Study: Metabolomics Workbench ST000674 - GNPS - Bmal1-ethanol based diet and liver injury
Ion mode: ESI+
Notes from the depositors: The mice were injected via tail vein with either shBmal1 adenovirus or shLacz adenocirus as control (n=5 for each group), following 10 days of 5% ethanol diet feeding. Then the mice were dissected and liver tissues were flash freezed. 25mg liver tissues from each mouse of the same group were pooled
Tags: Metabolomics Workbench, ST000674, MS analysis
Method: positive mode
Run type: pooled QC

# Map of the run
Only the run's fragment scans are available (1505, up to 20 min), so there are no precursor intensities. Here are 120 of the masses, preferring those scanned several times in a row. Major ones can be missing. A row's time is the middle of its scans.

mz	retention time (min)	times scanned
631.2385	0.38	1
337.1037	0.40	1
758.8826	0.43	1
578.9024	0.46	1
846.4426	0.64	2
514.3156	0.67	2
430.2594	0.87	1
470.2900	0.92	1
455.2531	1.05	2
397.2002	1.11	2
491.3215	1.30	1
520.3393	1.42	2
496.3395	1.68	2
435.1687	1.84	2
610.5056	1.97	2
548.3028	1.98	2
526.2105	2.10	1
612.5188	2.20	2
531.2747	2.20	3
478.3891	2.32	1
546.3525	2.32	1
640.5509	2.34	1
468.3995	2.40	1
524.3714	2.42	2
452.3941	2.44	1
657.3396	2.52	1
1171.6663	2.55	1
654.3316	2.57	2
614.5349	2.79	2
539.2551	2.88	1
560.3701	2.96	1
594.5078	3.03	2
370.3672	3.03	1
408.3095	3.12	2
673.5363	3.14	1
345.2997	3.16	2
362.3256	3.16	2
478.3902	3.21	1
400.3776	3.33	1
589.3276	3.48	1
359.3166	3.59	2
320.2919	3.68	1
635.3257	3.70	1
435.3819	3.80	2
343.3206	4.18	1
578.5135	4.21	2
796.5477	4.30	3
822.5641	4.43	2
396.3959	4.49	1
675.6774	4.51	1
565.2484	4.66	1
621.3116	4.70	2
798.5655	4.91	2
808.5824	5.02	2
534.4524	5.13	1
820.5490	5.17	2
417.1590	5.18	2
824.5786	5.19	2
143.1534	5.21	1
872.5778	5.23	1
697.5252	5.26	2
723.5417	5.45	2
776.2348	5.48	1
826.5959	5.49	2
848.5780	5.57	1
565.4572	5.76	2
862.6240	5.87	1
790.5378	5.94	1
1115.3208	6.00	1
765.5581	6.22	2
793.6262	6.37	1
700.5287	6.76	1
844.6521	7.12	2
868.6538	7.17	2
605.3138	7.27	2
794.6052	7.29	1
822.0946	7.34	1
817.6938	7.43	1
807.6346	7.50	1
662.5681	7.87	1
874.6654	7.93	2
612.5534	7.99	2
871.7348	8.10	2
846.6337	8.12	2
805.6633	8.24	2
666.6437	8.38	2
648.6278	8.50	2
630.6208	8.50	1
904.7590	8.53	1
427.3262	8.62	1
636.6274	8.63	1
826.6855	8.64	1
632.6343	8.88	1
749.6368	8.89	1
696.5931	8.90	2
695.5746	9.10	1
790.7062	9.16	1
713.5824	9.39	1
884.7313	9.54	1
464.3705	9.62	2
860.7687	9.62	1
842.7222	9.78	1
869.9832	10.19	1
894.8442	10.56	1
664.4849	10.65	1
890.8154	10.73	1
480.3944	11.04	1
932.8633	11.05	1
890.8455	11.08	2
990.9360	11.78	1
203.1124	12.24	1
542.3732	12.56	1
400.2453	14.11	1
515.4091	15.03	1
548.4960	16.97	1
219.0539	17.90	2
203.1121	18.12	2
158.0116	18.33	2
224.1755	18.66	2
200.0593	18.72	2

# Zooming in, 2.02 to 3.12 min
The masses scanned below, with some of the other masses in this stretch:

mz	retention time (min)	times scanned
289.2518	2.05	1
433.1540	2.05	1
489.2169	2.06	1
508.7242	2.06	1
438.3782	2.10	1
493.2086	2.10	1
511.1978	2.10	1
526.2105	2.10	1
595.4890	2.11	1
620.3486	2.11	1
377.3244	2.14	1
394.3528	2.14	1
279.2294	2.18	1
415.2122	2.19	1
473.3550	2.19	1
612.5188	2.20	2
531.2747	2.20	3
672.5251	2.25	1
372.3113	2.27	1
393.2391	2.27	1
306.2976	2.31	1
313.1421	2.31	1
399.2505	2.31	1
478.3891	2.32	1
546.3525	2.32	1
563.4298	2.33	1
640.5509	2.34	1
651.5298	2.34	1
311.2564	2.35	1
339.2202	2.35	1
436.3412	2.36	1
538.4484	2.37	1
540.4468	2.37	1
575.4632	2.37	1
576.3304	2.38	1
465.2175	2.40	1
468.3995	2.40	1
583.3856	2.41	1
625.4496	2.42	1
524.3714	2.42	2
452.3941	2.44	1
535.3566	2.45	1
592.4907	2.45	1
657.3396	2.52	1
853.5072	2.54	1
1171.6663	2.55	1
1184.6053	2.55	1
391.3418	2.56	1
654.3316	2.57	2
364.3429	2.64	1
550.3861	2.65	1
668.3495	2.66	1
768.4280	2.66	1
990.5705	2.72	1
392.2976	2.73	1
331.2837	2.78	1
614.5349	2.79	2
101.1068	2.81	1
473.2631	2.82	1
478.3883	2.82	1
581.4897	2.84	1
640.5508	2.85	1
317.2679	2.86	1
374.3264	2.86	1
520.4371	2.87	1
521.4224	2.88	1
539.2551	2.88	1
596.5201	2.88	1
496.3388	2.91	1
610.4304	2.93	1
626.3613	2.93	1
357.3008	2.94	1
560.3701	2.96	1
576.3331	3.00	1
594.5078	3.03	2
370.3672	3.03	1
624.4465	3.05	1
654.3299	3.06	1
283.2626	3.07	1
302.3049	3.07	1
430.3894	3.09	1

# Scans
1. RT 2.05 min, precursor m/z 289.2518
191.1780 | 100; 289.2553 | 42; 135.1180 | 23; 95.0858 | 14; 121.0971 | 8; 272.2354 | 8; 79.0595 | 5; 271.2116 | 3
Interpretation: The ion is C20H33O+. A better scan would help confirm this.

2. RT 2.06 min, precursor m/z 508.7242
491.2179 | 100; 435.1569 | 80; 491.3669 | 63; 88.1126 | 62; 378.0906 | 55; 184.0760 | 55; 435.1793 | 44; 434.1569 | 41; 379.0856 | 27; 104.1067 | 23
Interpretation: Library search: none. No formula scored well. Fragments with one fitting formula: 104.1067 C5H14NO+, 88.1126 C5H14N+. Possible markers: 104.1067 (choline).

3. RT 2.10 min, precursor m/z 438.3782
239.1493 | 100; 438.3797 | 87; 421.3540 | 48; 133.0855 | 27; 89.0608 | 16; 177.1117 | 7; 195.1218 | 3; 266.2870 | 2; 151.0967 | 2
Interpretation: Likely formula C23H48O6 ([M+NH4]+, ion C23H52NO6+). (p = 0.98).
Assigned peaks: 438.3797: C23H52NO6+ precursor | 421.3540: C23H49O6+ (NH3 lost) | 239.1493: C10H23O6+
Ranked candidates for C23H48O6 [M+NH4]+: 2-[2-[2-[2-(2-tridecoxyethoxy)ethoxy]ethoxy]ethoxy]ethanol, CCCCCCCCCCCCCOCCOCCOCCOCCOCCO 0.20 | CCCCCCCCCCCC(C)OCCOCCOCCOCCOCCO (in silico) 0.08 | CC(C)CC(C)CCCC(C)CCOCCOCCOCCOCCOCCO 0.03 | something else 0.69

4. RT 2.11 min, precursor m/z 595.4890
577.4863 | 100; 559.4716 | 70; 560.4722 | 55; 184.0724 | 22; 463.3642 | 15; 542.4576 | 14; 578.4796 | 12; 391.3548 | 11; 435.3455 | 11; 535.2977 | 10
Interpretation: Likely formula C36H66O6 ([M+H]+, ion C36H67O6+). (p = 0.87).
Assigned peaks: 577.4863: C36H65O5+ (H2O lost) | 559.4716: C36H63O4+ (2 H2O lost) | 435.3455: C27H47O4+

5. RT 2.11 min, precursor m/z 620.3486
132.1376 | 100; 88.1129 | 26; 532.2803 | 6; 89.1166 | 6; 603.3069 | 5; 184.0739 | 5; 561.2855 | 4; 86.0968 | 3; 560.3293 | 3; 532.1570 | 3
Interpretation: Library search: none. No formula scored well. Fragments with one fitting formula: 132.1376 C7H18NO+, 88.1129 C5H14N+.

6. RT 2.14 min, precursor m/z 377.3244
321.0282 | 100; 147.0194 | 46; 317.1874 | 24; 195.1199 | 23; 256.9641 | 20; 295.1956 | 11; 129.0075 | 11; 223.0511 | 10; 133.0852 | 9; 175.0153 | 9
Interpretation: Tentative composition C21H45O5+.

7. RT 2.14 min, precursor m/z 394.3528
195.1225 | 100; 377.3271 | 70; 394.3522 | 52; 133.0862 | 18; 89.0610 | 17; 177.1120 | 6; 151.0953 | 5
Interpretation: Likely formula C21H44O5 ([M+NH4]+, ion C21H48NO5+). (p = 0.95). Likely class: Organooxygen compounds.
Assigned peaks: 394.3522: C21H48NO5+ precursor | 377.3271: C21H45O5+ (NH3 lost) | 195.1225: C8H19O5+
Ranked candidates for C21H44O5 [M+NH4]+: 2-[2-[2-(2-tridecoxyethoxy)ethoxy]ethoxy]ethanol, CCCCCCCCCCCCCOCCOCCOCCOCCO 0.26 | 2-[2-[2-[2-(11-methyldodecoxy)ethoxy]ethoxy]ethoxy]ethanol, CC(C)CCCCCCCCCCOCCOCCOCCOCCO 0.03 | something else 0.71

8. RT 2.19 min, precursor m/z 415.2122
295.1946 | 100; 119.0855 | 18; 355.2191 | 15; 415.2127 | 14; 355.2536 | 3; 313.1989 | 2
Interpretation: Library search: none. Formula candidates: C25H27N4O2+ 0.36. Fragments with one fitting formula: 119.0855 C9H11+.

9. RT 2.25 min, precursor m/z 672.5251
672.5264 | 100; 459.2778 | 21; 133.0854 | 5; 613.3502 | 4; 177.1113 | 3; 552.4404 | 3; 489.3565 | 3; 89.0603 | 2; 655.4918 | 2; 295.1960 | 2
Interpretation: Likely formula C34H70O11 ([M+NH4]+, ion C34H74NO11+). (p = 0.86).
Assigned peaks: 672.5264: C34H74NO11+ precursor | 552.4404: C33H60O6+• | 459.2778: C20H43O11+ | 177.1113: C8H17O4+ | 133.0854: C6H13O3+ | 89.0603: C4H9O2+
Ranked candidates for C34H70O11 [M+NH4]+: CCCCCCCCCCCCCCOCCOCCOCCOCCOCCOCCOCCOCCOCCOCCO 0.35 | CCCCCCCCCCCCC(C)OCCOCCOCCOCCOCCOCCOCCOCCOCCOCCO (in silico) 0.05 | something else 0.60

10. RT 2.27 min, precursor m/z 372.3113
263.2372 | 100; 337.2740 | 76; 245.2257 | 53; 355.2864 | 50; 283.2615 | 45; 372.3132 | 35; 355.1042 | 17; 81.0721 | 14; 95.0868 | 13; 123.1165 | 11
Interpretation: Lipid MG 18:2 (C21H38O4, [M+NH4]+); chains and positions are not fixed. (p = 0.95).
Assigned peaks: 372.3132: C21H42NO4+ precursor | 355.2864: C21H39O4+ (NH3 lost) | 337.2740: C21H37O3+ (H2O + NH3 lost) | 263.2372: C18H31O+ | 245.2257: C18H29+ | 123.1165: C9H15+

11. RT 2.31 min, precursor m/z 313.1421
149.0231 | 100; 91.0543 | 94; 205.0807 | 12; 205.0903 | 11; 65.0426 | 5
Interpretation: Benzyl butyl phthalate, CCCCOC(=O)c1ccccc1C(=O)OCc1ccccc1 or a close isomer (C19H20O4, [M+H]+). (p = 0.97).
Assigned peaks: 149.0231: C8H5O3+ | 91.0543: C7H7+
Ranked candidates for C19H20O4 [M+H]+: Benzyl butyl phthalate, CCCCOC(=O)c1ccccc1C(=O)OCc1ccccc1 0.42 | something else 0.58

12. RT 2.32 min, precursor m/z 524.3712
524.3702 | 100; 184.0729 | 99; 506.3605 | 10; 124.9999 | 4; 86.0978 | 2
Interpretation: The ion is C26H55NO7P+. (p = 1.00). Likely class: Glycerophospholipids.
Assigned peaks: 524.3702: C26H55NO7P+ precursor | 506.3605: C26H53NO6P+ (H2O lost) | 184.0729: C5H15NO4P+ | 124.9999: C2H6O4P+

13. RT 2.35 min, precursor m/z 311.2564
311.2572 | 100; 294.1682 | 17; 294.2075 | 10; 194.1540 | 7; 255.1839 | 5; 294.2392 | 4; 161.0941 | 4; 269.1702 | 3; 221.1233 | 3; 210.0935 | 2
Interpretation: Tentative composition C17H36NaO3+. Another ion of the same compound would help confirm this.

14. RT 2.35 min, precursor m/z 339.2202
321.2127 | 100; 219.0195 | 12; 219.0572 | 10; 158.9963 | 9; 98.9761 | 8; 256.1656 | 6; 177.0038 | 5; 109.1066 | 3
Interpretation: Likely metal adduct ion. (p = 0.65)

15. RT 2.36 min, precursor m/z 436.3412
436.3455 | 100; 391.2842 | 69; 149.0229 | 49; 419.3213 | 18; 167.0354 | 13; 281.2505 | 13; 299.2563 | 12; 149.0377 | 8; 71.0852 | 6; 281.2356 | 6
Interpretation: Tentative composition C26H46NO4+. This spectrum alone may not be enough to confirm it. (p = 0.66).
Assigned peaks: 436.3455: C26H46NO4+ precursor | 391.2842: C24H39O4+ (C2H7N lost) | 149.0229: C8H5O3+ | 71.0852: C5H11+

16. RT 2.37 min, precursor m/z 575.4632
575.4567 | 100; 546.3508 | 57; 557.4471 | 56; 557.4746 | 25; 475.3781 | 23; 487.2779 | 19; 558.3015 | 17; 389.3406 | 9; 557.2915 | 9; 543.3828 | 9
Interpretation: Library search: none. No formula scored well.

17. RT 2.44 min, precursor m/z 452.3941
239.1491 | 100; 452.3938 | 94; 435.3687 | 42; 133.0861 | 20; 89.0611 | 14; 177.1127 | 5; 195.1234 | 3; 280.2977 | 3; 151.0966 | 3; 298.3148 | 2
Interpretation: Likely formula C24H50O6 ([M+NH4]+, ion C24H54NO6+). (p = 0.98).
Assigned peaks: 452.3938: C24H54NO6+ precursor | 435.3687: C24H51O6+ (NH3 lost) | 239.1491: C10H23O6+
Ranked candidates for C24H50O6 [M+NH4]+: CCCCCCCCCCCCCCOCCOCCOCCOCCOCCO 0.43 | CCCCCCCCCCCCC(C)OCCOCCOCCOCCOCCO (in silico) 0.05 | something else 0.52

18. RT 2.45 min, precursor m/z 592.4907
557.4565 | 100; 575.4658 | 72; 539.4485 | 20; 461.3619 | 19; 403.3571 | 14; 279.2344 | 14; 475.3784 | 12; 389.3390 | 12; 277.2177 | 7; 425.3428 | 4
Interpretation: Likely formula C36H62O5 ([M+NH4]+, ion C36H66NO5+). (p = 0.91).
Assigned peaks: 575.4658: C36H63O5+ (NH3 lost) | 557.4565: C36H61O4+ (H2O + NH3 lost) | 539.4485: C36H59O3+ (2 H2O + NH3 lost) | 475.3784: C30H51O4+ | 461.3619: C29H49O4+ | 403.3571: C27H47O2+ | 277.2177: C18H29O2+

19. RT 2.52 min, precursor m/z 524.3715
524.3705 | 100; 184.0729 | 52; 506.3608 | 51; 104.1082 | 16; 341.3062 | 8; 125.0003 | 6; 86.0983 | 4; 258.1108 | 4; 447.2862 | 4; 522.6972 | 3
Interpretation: [M+H]+ of LPC 18:0, C26H54NO7P (rule-based lipid annotation).
Assigned peaks: 524.3705: C26H55NO7P+ precursor | 506.3608: C26H53NO6P+ (H2O lost) | 447.2862: C23H44O6P+ | 341.3062: C21H41O3+ | 258.1108: C8H21NO6P+ | 184.0729: C5H15NO4P+ | 125.0003: C2H6O4P+

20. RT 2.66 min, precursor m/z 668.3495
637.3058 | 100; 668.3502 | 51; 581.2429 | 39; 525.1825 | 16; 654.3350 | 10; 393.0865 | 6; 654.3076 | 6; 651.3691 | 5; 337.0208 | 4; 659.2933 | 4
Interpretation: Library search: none. Formula candidates: C30H54NO15+ 0.39. Precursor loses CH5N to 637.3058.

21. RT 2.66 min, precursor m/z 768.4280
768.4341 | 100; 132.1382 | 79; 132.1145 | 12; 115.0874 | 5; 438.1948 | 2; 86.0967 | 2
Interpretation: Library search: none. No formula scored well. Fragments with one fitting formula: 132.1382 C7H18NO+, 115.0874 C5H11N2O+.

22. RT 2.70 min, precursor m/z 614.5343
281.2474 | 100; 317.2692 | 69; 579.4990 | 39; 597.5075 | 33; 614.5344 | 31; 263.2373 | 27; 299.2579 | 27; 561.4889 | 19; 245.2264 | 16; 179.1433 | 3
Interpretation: Likely formula C36H68O6 ([M+NH4]+, ion C36H72NO6+). (p = 0.91).
Assigned peaks: 614.5344: C36H72NO6+ precursor | 597.5075: C36H69O6+ (NH3 lost) | 579.4990: C36H67O5+ (H2O + NH3 lost) | 561.4889: C36H65O4+ (2 H2O + NH3 lost) | 317.2692: C18H37O4+ | 299.2579: C18H35O3+ | 281.2474: C18H33O2+ | 263.2373: C18H31O+ | 245.2264: C18H29+

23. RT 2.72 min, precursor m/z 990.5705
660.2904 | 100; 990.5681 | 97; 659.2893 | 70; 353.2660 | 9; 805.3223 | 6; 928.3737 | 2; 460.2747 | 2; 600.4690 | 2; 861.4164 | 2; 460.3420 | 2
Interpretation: Tentative composition C53H85NO14P+. (p = 0.71). Likely class: Peptidomimetics.
Assigned peaks: 990.5681: C53H85NO14P+ precursor | 659.2893: C34H46NO10P+•
Ranked candidates for C53H84NO14P [M+H]+: Ridaforolimus, COC1CC2CCC(C)C(O)(O2)C(=O)C(=O)N2CCCCC2C(=O)OC(C(C)CC2CCC(OP(C)(C)=O)C(OC)C2)CC(=O)C(C)C=C(C)C(O)C(OC)C(=O)C(C)CC(C)C=CC=CC=C1C 0.39 | COC1CC2CCC(C)C(O)(O2)C(=O)C(=O)N2CCCCC2C(=O)OC(C(C)CC2CCC(OP(C)(C)=O)C(OC)C2)CC(=O)C(C)=CC(C)C(O)C(OC)C(=O)C(C)CC(C)C=CC=CC=C1C 0.03 | something else 0.58

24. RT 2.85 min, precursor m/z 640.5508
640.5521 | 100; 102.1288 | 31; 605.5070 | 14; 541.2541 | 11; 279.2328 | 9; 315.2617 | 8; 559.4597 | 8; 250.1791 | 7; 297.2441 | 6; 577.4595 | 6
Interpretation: Tentative composition C38H74NO6+.

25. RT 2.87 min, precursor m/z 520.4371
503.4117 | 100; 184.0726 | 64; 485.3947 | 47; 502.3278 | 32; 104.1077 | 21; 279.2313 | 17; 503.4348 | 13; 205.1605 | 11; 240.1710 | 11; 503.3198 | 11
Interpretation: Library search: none. No formula scored well. Precursor loses NH3 to 503.4117. Fragments with one fitting formula: 104.1077 C5H14NO+. Possible markers: 104.1077 (choline).

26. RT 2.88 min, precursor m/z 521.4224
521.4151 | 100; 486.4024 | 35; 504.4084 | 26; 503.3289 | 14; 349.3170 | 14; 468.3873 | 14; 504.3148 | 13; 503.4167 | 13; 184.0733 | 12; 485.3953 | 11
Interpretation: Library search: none. No formula scored well.

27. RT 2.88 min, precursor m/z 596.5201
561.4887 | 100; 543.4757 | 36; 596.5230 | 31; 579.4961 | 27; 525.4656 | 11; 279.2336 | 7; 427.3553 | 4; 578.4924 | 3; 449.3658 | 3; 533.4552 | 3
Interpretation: Tentative composition C36H70NO5+. (p = 0.76).
Assigned peaks: 596.5230: C36H70NO5+ precursor | 579.4961: C36H67O5+ (NH3 lost) | 561.4887: C36H65O4+ (H2O + NH3 lost) | 543.4757: C36H63O3+ (2 H2O + NH3 lost) | 525.4656: C36H61O2+ | 279.2336: C18H31O2+

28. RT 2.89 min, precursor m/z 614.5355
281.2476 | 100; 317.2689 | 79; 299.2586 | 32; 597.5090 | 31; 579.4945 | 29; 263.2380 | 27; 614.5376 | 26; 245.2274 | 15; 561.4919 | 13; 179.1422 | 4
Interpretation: Likely formula C36H68O6 ([M+NH4]+, ion C36H72NO6+). (p = 0.91).
Assigned peaks: 614.5376: C36H72NO6+ precursor | 597.5090: C36H69O6+ (NH3 lost) | 561.4919: C36H65O4+ (2 H2O + NH3 lost) | 317.2689: C18H37O4+ | 299.2586: C18H35O3+ | 281.2476: C18H33O2+ | 263.2380: C18H31O+ | 245.2274: C18H29+

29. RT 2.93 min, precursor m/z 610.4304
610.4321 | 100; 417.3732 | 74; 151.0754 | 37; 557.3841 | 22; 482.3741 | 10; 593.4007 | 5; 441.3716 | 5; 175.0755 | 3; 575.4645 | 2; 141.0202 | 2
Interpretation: Likely formula C34H56O8 ([M+NH4]+, ion C34H60NO8+). (p = 1.00). Likely class: Prenol lipids.
Assigned peaks: 610.4321: C34H60NO8+ precursor | 557.3841: C34H53O6+ (2 H2O + NH3 lost) | 482.3741: C32H50O3+• | 441.3716: C30H49O2+ | 417.3732: C28H49O2+ | 151.0754: C9H11O2+
Ranked candidates for C34H56O8 [M+NH4]+: Cc1c(OC2OC(C(=O)O)C(O)C(O)C2O)cc2c(c1C)OC(C)(CCCC(C)CCCC(C)CCCC(C)C)CC2 (in silico) 0.19 | something else 0.81

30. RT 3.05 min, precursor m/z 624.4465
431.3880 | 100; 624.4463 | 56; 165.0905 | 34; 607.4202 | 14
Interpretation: Likely formula C35H58O8 ([M+NH4]+, ion C35H62NO8+). (p = 1.00). Likely class: Prenol lipids.
Assigned peaks: 624.4463: C35H62NO8+ precursor | 607.4202: C35H59O8+ (NH3 lost) | 431.3880: C29H51O2+ | 165.0905: C10H13O2+
Ranked candidates for C35H58O8 [M+NH4]+: Cc1c(C)c2c(c(C)c1OC1OC(C(=O)O)C(O)C(O)C1O)CCC(C)(CCCC(C)CCCC(C)CCCC(C)C)O2 (in silico) 0.23 | something else 0.77

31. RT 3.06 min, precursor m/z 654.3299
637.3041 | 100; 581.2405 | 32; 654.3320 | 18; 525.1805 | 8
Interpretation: Tentatively CC(C)(C)c1ccc(OP2(=O)OCC3(CO2)COP(=O)(Oc2ccc(C(C)(C)C)cc2C(C)(C)C)OC3)c(C(C)(C)C)c1 (C33H50O8P2, [M+NH4]+). (p = 0.63).
Assigned peaks: 654.3320: C33H54NO8P2+ precursor | 637.3041: C33H51O8P2+ (NH3 lost) | 581.2405: C29H43O8P2+ (C4H11N lost) | 525.1805: C25H35O8P2+
Ranked candidates for C33H50O8P2 [M+NH4]+: CC(C)(C)c1ccc(OP2(=O)OCC3(CO2)COP(=O)(Oc2ccc(C(C)(C)C)cc2C(C)(C)C)OC3)c(C(C)(C)C)c1 0.63 | something else 0.37

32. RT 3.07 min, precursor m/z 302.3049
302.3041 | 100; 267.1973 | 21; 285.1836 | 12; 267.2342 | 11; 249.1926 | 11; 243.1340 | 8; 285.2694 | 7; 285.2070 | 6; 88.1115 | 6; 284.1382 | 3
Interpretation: Tentative composition C18H40NO2+.

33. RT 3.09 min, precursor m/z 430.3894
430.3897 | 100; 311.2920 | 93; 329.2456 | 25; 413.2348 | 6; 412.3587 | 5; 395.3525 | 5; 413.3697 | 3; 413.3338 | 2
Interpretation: Tentative composition C25H52NO4+. A better scan would help confirm this.

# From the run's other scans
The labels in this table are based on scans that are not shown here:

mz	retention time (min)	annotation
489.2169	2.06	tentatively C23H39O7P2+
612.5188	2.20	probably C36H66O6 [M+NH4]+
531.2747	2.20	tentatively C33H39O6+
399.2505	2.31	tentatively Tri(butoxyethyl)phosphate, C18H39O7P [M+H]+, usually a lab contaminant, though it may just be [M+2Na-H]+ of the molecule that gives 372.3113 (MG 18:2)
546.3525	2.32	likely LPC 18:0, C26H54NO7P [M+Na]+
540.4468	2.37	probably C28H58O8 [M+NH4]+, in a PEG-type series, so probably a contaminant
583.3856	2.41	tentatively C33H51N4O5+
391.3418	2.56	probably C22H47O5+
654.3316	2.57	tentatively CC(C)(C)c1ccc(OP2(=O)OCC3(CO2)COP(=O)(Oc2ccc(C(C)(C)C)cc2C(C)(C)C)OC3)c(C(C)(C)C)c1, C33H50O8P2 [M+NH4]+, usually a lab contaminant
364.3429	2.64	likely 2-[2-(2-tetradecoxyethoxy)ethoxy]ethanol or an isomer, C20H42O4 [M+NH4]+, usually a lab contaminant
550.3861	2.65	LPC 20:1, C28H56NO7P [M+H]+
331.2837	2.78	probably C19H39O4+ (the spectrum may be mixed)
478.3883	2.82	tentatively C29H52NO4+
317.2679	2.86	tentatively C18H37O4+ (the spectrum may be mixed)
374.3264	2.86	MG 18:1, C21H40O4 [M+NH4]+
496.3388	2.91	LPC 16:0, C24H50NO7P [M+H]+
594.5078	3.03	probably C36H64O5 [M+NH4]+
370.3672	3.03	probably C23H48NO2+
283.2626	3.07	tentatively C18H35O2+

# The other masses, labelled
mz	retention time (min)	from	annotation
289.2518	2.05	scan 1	probably C20H33O+
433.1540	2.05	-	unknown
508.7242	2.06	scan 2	unknown
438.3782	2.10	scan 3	probably C23H48O6 [M+NH4]+
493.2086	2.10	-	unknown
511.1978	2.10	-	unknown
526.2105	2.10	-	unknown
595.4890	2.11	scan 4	probably C36H66O6 [M+H]+
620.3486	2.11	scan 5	unknown
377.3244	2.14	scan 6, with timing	probably [M+H]+ of the molecule that gives 394.3528 (C21H44O5)
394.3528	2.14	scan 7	probably C21H44O5 [M+NH4]+
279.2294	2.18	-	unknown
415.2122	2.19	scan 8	unknown
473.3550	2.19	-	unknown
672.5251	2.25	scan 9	probably C34H70O11 [M+NH4]+
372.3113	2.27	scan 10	MG 18:2, C21H38O4 [M+NH4]+
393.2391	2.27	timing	probably [M+K]+ of the molecule that gives 372.3113 (MG 18:2)
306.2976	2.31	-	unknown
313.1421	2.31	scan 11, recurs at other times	Benzyl butyl phthalate or an isomer, C19H20O4 [M+H]+, usually a lab contaminant (perhaps background, or a peak's tail)
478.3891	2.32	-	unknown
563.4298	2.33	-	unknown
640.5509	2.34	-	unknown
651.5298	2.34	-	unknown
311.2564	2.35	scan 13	tentatively C17H36NaO3+
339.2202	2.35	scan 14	probably a metal adduct ion
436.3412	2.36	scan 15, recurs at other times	tentatively C26H46NO4+ (perhaps background, or a peak's tail)
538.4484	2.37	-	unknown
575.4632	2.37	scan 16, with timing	probably [M+H]+ of the molecule that gives 592.4907 (C36H62O5)
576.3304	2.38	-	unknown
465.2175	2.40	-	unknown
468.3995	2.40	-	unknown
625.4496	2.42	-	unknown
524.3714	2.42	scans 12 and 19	LPC 18:0, C26H54NO7P [M+H]+
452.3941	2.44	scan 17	probably C24H50O6 [M+NH4]+, in a PEG-type series, so probably a contaminant
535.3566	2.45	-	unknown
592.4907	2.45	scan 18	probably C36H62O5 [M+NH4]+
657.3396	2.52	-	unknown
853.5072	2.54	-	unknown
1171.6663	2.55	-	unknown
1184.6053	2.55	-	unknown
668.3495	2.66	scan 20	unknown
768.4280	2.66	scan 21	unknown
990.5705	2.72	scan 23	tentatively C53H85NO14P+
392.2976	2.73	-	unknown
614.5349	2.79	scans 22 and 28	probably C36H68O6 [M+NH4]+
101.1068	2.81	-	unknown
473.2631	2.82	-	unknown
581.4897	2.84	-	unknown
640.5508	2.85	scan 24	tentatively C38H74NO6+
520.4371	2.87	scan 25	unknown
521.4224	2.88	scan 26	unknown
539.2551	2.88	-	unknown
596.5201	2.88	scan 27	tentatively C36H70NO5+
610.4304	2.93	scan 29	probably C34H56O8 [M+NH4]+
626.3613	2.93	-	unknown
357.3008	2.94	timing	probably [M+H]+ of the molecule that gives 374.3264 (MG 18:1)
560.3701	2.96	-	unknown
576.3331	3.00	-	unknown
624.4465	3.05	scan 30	probably C35H58O8 [M+NH4]+
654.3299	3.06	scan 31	tentatively CC(C)(C)c1ccc(OP2(=O)OCC3(CO2)COP(=O)(Oc2ccc(C(C)(C)C)cc2C(C)(C)C)OC3)c(C(C)(C)C)c1, C33H50O8P2 [M+NH4]+, usually a lab contaminant
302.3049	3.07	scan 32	tentatively C18H40NO2+
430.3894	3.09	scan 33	tentatively C25H52NO4+

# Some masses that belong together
- At 2.14 min, 2 masses probably come from one molecule, C21H44O5: 394.3528 [M+NH4]+ and 377.3244 [M+H]+.
- At 2.27 min, 2 masses probably come from one molecule, MG 18:2 (C21H38O4): 372.3113 [M+NH4]+ and 393.2391 [M+K]+.
- At 2.45 min, 2 masses probably come from one molecule, C36H62O5: 592.4907 [M+NH4]+ and 575.4632 [M+H]+.
- At 2.86 min, 2 masses probably come from one molecule, MG 18:1 (C21H40O4): 374.3264 [M+NH4]+ and 357.3008 [M+H]+.